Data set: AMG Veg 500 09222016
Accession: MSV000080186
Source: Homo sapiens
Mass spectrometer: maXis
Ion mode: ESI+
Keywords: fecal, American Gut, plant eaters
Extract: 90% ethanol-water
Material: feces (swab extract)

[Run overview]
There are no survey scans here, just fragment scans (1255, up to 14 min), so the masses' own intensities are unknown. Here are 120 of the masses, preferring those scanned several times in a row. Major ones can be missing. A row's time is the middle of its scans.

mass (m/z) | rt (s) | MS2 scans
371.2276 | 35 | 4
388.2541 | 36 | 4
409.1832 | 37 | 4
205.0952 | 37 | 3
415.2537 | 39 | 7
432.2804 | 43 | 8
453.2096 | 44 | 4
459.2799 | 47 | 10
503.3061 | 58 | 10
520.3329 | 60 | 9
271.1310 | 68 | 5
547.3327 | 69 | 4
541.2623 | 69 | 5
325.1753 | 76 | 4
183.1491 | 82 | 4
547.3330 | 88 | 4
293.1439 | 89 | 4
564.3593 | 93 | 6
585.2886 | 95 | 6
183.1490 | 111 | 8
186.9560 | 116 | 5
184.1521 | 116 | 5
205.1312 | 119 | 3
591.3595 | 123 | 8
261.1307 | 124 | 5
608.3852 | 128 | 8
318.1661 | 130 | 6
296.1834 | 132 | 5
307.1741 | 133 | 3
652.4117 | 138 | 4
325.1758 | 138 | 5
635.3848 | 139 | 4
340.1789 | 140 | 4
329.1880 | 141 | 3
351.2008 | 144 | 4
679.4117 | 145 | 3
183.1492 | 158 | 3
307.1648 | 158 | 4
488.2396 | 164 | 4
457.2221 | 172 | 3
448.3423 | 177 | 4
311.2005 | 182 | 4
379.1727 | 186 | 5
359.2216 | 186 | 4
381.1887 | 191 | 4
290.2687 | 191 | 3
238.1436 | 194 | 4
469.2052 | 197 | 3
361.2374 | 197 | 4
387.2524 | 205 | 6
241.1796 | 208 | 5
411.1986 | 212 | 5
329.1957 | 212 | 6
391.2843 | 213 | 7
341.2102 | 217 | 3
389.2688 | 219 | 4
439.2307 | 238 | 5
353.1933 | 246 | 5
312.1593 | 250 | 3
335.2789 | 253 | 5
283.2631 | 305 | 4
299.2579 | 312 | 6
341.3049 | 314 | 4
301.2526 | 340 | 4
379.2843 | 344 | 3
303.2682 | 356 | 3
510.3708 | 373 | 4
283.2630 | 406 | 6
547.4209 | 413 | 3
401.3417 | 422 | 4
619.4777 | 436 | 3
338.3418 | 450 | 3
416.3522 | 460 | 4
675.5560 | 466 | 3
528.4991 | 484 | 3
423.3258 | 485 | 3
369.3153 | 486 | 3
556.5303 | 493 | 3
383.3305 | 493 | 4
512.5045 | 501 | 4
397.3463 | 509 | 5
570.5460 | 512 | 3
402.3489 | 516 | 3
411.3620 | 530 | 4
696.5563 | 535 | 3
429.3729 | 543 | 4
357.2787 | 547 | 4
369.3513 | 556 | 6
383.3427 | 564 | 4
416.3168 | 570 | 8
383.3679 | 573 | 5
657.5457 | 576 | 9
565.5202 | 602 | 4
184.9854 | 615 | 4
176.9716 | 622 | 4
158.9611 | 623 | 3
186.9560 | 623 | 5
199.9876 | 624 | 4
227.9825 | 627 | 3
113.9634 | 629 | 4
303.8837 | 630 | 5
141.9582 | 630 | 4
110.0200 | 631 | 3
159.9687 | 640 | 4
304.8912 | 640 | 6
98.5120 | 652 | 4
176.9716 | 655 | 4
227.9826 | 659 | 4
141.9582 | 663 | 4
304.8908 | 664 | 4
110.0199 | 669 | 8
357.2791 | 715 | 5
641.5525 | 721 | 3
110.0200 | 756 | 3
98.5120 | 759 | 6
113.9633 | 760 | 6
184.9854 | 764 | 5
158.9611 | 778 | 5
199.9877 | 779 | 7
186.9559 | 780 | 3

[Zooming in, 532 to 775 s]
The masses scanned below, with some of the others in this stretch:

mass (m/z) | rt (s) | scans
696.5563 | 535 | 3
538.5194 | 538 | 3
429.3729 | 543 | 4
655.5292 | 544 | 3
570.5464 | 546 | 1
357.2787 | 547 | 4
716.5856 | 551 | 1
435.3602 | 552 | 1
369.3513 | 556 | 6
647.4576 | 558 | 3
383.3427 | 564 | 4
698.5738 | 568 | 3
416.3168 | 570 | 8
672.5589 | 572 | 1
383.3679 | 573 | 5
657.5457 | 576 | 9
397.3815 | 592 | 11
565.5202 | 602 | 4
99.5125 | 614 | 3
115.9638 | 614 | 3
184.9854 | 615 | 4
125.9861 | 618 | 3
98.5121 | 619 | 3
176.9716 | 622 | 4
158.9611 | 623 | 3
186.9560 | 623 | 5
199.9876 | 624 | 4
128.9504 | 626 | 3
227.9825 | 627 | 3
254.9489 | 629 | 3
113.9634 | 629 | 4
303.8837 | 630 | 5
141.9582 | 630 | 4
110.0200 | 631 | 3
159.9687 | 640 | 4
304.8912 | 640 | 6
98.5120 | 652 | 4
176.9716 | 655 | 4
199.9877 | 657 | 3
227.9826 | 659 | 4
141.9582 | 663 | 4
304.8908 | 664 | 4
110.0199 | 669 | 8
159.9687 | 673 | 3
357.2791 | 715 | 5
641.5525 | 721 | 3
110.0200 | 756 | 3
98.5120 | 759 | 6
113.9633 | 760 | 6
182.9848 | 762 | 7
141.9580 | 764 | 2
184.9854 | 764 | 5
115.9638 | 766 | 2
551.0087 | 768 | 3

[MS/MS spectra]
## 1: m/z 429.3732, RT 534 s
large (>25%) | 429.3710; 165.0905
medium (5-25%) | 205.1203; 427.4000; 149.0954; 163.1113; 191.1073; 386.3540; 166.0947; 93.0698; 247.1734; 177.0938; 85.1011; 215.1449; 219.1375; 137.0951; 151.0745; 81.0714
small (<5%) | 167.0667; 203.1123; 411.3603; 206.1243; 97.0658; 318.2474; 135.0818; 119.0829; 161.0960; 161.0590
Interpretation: Composition C29H49O2+; not identified further. Estimated probability 0.91.
Peak assignments:
  85.1011: C6H13+
  93.0698: C7H9+
  137.0951: C9H13O+
  149.0954: C10H13O+
  151.0745: C9H11O2+
  161.0590: C10H9O2+
  161.0960: C11H13O+
  163.1113: C11H15O+
  165.0905: C10H13O2+
  219.1375: C14H19O2+
  386.3540: C27H46O+•
  411.3603: C29H47O+ (loss of H2O)
  429.3710: precursor

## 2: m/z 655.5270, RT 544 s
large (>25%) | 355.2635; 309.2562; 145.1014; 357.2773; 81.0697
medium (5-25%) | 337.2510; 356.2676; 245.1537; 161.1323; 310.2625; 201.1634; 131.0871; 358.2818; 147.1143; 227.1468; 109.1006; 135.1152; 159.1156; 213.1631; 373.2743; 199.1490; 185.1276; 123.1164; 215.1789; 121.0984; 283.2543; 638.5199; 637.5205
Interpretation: C42H71O5+; most likely C42H70O5 as [M+H]+. No structure assigned. Estimated probability 0.92.
Possible structures for C42H70O5 [M+H]+ (probability):
  12-keto lithocholic acid-oleic acid, CCCCCCCCC=CCCCCCCCC(=O)OC1CCC2(C)C(CCC3C2CC(=O)C2(C)C(C(C)CCC(=O)O)CCC32)C1 (in silico), p=0.19
  something else, p=0.81
Peak assignments:
  81.0697: C6H9+
  109.1006: C8H13+
  123.1164: C9H15+
  145.1014: C11H13+
  159.1156: C12H15+
  161.1323: C12H17+
  201.1634: C15H21+
  213.1631: C16H21+
  215.1789: C16H23+
  245.1537: C16H21O2+
  309.2562: C23H33+
  337.2510: C24H33O+
  355.2635: C24H35O2+
  357.2773: C24H37O2+

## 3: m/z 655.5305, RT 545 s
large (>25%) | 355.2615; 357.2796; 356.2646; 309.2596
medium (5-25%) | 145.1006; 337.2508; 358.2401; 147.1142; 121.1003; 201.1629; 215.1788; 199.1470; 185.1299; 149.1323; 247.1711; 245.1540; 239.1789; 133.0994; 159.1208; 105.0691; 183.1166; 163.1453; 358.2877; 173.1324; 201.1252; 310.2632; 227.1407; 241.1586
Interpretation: C42H71O5+; most likely C42H70O5 as [M+H]+. No structure assigned. Estimated probability 0.92.
Possible structures for C42H70O5 [M+H]+ (probability):
  12-keto lithocholic acid-oleic acid, CCCCCCCCC=CCCCCCCCC(=O)OC1CCC2(C)C(CCC3C2CC(=O)C2(C)C(C(C)CCC(=O)O)CCC32)C1 (in silico), p=0.19
  something else, p=0.81
Peak assignments:
  105.0691: C8H9+
  121.1003: C9H13+
  145.1006: C11H13+
  149.1323: C11H17+
  173.1324: C13H17+
  183.1166: C14H15+
  199.1470: C15H19+
  201.1629: C15H21+
  215.1788: C16H23+
  239.1789: C18H23+
  241.1586: C17H21O+
  245.1540: C16H21O2+
  355.2615: C24H35O2+

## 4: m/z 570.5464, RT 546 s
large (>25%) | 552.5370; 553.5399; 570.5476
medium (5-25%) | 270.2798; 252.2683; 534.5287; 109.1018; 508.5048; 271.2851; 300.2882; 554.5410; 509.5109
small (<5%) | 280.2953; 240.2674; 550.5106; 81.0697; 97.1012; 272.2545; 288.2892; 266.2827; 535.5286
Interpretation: Composition C35H72NO4+; not identified further.

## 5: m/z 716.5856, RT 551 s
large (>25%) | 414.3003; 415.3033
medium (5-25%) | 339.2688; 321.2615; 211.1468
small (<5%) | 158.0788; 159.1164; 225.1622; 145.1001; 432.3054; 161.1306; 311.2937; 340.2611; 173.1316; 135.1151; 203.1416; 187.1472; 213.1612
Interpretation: C44H78NO6+; most likely C44H77NO6 as [M+H]+. No structure assigned. Estimated probability 0.94. Class: Steroids and steroid derivatives.
Possible structures for C44H77NO6 [M+H]+ (probability):
  CCCCCCCCCCCCCCCCCC(=O)OC1CCC2(C)C(CCC3C2CC(O)C2(C)C(C(C)CCC(=O)NCC(=O)O)CCC32)C1, p=0.48
  something else, p=0.52
Peak assignments:
  159.1164: C12H15+
  211.1468: C16H19+
  414.3003: C26H40NO3+

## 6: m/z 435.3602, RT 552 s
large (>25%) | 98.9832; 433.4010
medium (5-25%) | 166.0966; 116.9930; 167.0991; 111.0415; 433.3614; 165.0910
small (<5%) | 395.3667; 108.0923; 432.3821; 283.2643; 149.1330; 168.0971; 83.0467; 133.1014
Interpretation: C24H52O4P+; most likely C24H51O4P as [M+H]+. No structure assigned. A better scan would help confirm this. Estimated probability 0.71.
Possible structures for C24H51O4P [M+H]+ (probability):
  didodecyl hydrogen phosphate, CCCCCCCCCCCCOP(=O)(O)OCCCCCCCCCCCC, p=0.21
  dodecyl dihexyl phosphate, CCCCCCCCCCCCOP(=O)(OCCCCCC)OCCCCCC, p=0.07
  Tris(2-ethylhexyl)phosphate, CCCCC(CC)COP(=O)(OCC(CC)CCCC)OCC(CC)CCCC, p=0.03
  bis(2-butyloctyl) hydrogen phosphate, CCCCCCC(CCCC)COP(=O)(O)OCC(CCCC)CCCCCC, p=0.03
  something else, p=0.66
Peak assignments:
  98.9832: H4O4P+
  149.1330: C11H17+

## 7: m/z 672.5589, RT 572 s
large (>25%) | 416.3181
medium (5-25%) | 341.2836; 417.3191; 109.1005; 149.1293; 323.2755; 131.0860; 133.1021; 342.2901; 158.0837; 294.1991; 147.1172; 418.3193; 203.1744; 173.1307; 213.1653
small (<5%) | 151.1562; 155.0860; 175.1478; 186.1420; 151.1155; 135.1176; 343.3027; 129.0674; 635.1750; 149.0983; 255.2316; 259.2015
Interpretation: Best ion formula, uncertain: C39H78NO5S+. Estimated probability 0.59.
Peak assignments:
  109.1005: C8H13+
  131.0860: C10H11+
  147.1172: C11H15+
  155.0860: C12H11+
  175.1478: C13H19+
  323.2755: C21H39S+
  341.2836: C24H37O+
  343.3027: C21H43OS+
  416.3181: C23H46NO3S+

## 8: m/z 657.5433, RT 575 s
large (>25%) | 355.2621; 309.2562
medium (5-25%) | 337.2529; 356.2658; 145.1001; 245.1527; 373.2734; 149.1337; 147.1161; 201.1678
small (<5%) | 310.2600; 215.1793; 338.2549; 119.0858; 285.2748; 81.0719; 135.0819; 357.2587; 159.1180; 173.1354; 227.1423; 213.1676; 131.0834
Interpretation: C42H73O5+; most likely C42H72O5 as [M+H]+. No structure assigned. Estimated probability 0.84.
Possible structures for C42H72O5 [M+H]+ (probability):
  CCCCCCCCCCCCCCCCCC(=O)OC1CCC2(C)C(CCC3C2CC(=O)C2(C)C(C(C)CCC(=O)O)CCC32)C1 (in silico), p=0.15
  CCCCCCC(O)CC=CCCCCCCCCOC(=O)CCC(C)C1CCC2C3CCC4CC(O)CCC4(C)C3CC(=O)C12C (in silico), p=0.03
  something else, p=0.82
Peak assignments:
  119.0858: C9H11+
  145.1001: C11H13+
  147.1161: C11H15+
  215.1793: C16H23+
  245.1527: C16H21O2+
  309.2562: C23H33+
  337.2529: C24H33O+
  355.2621: C24H35O2+
  373.2734: C24H37O3+

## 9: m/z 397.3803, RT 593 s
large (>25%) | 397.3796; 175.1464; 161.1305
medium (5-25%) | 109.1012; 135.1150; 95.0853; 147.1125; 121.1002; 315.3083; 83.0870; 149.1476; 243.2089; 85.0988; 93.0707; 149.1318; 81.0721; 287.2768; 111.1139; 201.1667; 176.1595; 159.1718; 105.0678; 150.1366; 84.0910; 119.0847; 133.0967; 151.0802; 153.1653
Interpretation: Fragments with one fitting formula: 149.1318 C11H17+, 147.1125 C6H15N2O2+, 133.0967 C5H13N2O2+, 109.1012 C8H13+, 95.0853 C7H11+.

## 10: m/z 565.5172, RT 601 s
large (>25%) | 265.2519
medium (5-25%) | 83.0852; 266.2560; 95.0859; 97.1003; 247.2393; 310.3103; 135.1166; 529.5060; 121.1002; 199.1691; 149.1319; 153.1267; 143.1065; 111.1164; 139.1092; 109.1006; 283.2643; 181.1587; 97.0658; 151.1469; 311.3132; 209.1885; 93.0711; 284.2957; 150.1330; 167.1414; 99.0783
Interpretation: Composition C36H69O4+; not identified further. Estimated probability 1.00. Class: Fatty Acyls.
Peak assignments:
  83.0852: C6H11+
  95.0859: C7H11+
  97.1003: C7H13+
  109.1006: C8H13+
  111.1164: C8H15+
  121.1002: C9H13+
  135.1166: C10H15+
  143.1065: C8H15O2+
  149.1319: C11H17+
  151.1469: C11H19+
  153.1267: C10H17O+
  181.1587: C12H21O+
  199.1691: C12H23O2+
  265.2519: C18H33O+

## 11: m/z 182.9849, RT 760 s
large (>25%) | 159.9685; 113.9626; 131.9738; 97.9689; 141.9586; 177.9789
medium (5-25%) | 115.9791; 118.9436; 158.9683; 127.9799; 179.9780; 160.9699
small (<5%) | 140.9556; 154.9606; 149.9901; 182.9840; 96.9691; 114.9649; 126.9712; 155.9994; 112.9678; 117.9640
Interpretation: Reads as inorganic or metal-containing ion. Estimated probability 0.80.

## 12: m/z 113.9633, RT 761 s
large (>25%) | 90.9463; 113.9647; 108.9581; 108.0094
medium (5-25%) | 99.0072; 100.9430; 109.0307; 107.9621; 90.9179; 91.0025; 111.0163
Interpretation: Reads as inorganic or metal-containing ion. Estimated probability 0.80.

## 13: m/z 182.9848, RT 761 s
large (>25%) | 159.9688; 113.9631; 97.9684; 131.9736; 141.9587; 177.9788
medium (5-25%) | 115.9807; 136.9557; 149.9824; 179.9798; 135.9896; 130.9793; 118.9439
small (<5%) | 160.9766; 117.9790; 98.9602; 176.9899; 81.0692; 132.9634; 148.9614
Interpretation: Reads as inorganic or metal-containing ion. Estimated probability 0.80.

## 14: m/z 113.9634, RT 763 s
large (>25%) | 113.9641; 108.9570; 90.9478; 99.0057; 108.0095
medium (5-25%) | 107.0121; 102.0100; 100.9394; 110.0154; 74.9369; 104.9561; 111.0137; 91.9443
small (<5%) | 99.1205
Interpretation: Reads as inorganic or metal-containing ion. Estimated probability 0.80.

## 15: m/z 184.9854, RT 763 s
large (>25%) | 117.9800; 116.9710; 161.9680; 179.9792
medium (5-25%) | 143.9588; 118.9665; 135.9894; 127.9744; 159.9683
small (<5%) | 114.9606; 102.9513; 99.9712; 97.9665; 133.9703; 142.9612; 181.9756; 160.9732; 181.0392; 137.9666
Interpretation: Reads as inorganic or metal-containing ion. Estimated probability 0.80.

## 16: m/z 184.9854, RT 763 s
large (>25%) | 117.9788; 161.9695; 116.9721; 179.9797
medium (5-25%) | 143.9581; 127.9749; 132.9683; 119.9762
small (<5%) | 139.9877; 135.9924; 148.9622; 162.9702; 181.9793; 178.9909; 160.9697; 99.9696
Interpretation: Reads as inorganic or metal-containing ion. Estimated probability 0.80.

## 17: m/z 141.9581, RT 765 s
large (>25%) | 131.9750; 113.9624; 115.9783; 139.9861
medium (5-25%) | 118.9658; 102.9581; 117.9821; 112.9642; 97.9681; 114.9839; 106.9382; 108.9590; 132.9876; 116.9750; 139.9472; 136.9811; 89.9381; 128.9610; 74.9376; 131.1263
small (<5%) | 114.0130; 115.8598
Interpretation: Reads as inorganic or metal-containing ion. Estimated probability 0.65.

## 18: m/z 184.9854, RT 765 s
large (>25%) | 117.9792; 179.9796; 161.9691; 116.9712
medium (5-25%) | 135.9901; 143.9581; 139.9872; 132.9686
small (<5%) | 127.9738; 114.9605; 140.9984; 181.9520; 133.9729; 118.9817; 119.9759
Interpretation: Reads as inorganic or metal-containing ion. Estimated probability 0.80.

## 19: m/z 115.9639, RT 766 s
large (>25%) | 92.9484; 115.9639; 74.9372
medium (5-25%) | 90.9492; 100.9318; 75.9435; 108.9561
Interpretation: Reads as inorganic or metal-containing ion. Estimated probability 0.80.

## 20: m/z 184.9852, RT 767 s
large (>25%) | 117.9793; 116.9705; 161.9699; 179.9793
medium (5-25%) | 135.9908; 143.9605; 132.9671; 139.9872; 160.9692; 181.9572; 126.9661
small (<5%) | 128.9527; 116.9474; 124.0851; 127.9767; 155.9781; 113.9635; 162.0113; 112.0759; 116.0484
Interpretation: Reads as inorganic or metal-containing ion. Estimated probability 0.80.

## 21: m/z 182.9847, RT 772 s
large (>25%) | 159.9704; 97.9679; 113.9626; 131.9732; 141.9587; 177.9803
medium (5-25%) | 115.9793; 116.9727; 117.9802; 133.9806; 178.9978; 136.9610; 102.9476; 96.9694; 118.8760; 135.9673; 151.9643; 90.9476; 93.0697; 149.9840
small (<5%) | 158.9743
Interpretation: Reads as inorganic or metal-containing ion. Estimated probability 0.80.

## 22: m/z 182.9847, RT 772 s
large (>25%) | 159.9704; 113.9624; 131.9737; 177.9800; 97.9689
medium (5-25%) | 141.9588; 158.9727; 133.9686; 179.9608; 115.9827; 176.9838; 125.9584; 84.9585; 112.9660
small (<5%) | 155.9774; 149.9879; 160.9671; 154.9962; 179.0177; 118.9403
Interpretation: Reads as inorganic or metal-containing ion. Estimated probability 0.80.

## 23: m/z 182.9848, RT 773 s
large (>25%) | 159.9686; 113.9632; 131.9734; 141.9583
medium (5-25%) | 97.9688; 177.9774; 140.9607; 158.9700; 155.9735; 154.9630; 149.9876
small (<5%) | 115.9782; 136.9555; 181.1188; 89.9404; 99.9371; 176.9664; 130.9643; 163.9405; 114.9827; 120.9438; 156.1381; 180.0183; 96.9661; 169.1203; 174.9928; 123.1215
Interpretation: Reads as inorganic or metal-containing ion. Estimated probability 0.80.

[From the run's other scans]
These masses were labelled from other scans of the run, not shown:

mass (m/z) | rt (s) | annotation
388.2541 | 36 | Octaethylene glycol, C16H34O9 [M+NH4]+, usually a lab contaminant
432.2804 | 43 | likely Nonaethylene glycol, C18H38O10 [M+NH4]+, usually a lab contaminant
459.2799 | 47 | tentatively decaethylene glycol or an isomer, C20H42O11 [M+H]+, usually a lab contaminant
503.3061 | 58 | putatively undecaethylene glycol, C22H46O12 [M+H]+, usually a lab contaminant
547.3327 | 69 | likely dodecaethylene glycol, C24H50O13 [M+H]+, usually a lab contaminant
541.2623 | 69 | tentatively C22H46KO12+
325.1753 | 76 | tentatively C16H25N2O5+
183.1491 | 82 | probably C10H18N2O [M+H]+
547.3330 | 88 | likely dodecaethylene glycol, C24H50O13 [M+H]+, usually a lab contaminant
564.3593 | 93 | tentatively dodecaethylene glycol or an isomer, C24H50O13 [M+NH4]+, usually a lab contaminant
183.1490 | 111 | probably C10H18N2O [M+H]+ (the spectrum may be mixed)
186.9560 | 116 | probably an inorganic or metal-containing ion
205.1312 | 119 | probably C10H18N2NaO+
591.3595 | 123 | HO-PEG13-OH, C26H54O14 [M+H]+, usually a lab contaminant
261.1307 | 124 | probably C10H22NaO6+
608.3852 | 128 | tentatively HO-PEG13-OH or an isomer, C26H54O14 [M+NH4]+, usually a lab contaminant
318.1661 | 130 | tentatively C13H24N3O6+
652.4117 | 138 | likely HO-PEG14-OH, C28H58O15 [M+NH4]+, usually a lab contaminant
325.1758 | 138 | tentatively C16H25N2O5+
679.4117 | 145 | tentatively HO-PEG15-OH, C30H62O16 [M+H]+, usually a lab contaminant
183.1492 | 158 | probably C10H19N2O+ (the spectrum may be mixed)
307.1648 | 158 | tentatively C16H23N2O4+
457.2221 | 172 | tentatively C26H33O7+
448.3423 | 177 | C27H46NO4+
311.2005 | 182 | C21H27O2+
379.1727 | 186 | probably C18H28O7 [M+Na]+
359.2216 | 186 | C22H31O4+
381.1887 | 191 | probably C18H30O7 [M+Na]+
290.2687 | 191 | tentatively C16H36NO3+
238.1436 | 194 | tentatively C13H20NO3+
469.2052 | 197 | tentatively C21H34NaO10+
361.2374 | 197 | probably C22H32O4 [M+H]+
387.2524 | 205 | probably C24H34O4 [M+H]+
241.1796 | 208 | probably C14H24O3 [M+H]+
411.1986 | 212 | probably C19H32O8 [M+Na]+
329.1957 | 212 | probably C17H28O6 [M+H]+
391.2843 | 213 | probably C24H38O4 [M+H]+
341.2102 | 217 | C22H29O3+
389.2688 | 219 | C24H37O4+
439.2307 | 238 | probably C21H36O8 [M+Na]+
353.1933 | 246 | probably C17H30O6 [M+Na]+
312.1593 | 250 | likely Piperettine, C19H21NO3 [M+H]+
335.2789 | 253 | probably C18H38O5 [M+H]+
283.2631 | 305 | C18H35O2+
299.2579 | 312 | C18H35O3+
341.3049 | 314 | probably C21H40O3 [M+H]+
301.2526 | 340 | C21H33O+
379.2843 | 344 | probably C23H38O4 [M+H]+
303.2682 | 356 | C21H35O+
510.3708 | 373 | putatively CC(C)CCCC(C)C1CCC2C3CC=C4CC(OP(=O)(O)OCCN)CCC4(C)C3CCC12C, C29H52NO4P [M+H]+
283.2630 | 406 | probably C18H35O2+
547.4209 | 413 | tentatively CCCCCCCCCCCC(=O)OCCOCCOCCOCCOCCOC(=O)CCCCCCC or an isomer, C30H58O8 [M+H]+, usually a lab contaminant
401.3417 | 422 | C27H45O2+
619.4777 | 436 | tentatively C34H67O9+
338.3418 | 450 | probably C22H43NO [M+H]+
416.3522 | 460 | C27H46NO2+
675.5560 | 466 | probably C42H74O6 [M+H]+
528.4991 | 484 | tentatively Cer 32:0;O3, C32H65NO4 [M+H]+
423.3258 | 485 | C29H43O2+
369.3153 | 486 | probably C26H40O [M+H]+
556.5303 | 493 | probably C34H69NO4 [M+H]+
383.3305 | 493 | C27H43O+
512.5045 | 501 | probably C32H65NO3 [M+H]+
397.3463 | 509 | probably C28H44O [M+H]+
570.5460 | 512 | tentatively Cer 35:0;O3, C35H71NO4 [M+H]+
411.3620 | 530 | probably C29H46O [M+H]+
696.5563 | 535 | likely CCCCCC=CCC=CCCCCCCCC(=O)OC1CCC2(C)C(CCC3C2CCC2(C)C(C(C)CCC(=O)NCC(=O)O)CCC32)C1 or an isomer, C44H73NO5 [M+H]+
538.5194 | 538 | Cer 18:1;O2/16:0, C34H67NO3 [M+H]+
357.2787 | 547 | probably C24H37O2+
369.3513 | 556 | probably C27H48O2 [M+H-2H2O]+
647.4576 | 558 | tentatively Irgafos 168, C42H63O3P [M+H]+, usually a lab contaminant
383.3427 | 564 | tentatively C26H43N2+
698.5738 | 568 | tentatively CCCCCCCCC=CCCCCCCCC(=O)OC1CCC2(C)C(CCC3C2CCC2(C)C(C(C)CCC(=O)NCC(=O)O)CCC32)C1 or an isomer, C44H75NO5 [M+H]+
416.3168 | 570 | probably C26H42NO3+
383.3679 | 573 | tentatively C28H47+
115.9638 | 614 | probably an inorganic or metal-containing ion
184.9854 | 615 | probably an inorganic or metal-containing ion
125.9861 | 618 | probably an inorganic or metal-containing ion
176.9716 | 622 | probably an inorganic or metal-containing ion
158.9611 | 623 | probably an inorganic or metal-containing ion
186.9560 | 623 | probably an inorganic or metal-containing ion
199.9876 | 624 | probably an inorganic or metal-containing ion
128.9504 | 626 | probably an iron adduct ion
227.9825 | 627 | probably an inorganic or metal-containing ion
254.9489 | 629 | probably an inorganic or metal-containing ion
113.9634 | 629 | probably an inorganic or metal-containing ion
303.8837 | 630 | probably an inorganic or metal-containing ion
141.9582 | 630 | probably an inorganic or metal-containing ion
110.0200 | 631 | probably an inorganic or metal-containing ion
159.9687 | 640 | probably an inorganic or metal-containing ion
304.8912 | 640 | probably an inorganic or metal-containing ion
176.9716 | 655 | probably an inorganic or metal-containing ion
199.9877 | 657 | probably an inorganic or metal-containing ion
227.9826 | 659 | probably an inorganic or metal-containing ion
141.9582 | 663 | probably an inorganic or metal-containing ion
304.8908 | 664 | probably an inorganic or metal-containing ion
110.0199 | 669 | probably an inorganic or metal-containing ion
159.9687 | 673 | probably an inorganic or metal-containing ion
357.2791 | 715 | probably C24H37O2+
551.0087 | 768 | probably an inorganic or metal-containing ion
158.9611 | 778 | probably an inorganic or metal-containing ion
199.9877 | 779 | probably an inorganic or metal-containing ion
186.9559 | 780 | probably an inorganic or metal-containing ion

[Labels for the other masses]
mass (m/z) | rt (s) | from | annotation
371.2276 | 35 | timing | probably [M+H]+ of the molecule that gives 388.2541 (Octaethylene glycol), usually a lab contaminant
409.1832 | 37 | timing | probably [M+K]+ of the molecule that gives 388.2541 (Octaethylene glycol), usually a lab contaminant
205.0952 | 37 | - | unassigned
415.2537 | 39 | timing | probably [M+H]+ of the molecule that gives 432.2804 (likely Nonaethylene glycol), usually a lab contaminant
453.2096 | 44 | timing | probably [M+K]+ of the molecule that gives 432.2804 (likely Nonaethylene glycol), usually a lab contaminant
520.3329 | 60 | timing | probably [M+NH4]+ of the molecule that gives 503.3061 (putatively undecaethylene glycol), usually a lab contaminant
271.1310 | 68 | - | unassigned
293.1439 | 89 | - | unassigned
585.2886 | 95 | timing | probably [M+K]+ of the molecule that gives 564.3593 (tentatively dodecaethylene glycol or an isomer), usually a lab contaminant
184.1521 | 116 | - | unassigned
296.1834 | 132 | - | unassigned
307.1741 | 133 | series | likely an ethoxylated polymer, one of a series 44.026 Da apart in neutral mass
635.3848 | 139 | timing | probably [M+H]+ of the molecule that gives 652.4117 (likely HO-PEG14-OH), usually a lab contaminant
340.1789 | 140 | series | likely an ethoxylated polymer, one of a series 44.026 Da apart in neutral mass
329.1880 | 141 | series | likely an ethoxylated polymer, one of a series 44.026 Da apart in neutral mass
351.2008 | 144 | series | likely an ethoxylated polymer, one of a series 44.026 Da apart in neutral mass
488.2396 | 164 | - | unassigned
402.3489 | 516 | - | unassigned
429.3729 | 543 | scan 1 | C29H49O2+
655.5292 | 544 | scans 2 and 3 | probably C42H70O5 [M+H]+
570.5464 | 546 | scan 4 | probably C35H72NO4+
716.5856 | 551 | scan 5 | probably C44H77NO6 [M+H]+
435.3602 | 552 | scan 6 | probably C24H51O4P [M+H]+
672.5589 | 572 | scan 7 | tentatively C39H78NO5S+
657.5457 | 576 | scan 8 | probably C42H72O5 [M+H]+
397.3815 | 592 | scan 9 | unassigned
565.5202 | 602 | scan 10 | C36H69O4+
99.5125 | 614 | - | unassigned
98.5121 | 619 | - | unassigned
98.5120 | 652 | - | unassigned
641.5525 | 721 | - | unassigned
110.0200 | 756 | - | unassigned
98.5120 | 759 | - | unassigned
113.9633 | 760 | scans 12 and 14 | probably an inorganic or metal-containing ion
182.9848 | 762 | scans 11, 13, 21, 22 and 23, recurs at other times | probably an inorganic or metal-containing ion (perhaps background, or a peak's tail)
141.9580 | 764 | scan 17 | probably an inorganic or metal-containing ion
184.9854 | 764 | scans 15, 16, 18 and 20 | probably an inorganic or metal-containing ion
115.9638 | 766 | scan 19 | probably an inorganic or metal-containing ion

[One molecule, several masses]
- At 36 s, 3 masses probably come from one molecule, Octaethylene glycol (C16H34O9), usually a lab contaminant: 388.2541 [M+NH4]+, 371.2276 [M+H]+ and 409.1832 [M+K]+.
- At 43 s, 3 masses probably come from one molecule, likely Nonaethylene glycol (C18H38O10), usually a lab contaminant: 432.2804 [M+NH4]+, 415.2537 [M+H]+ and 453.2096 [M+K]+.
- At 58 s, 2 masses probably come from one molecule, putatively undecaethylene glycol (C22H46O12), usually a lab contaminant: 503.3061 [M+H]+ and 520.3329 [M+NH4]+.
- At 93 s, 2 masses probably come from one molecule, tentatively dodecaethylene glycol or an isomer (C24H50O13), usually a lab contaminant: 564.3593 [M+NH4]+ and 585.2886 [M+K]+.
- At 138 s, 2 masses probably come from one molecule, likely HO-PEG14-OH (C28H58O15), usually a lab contaminant: 652.4117 [M+NH4]+ and 635.3848 [M+H]+.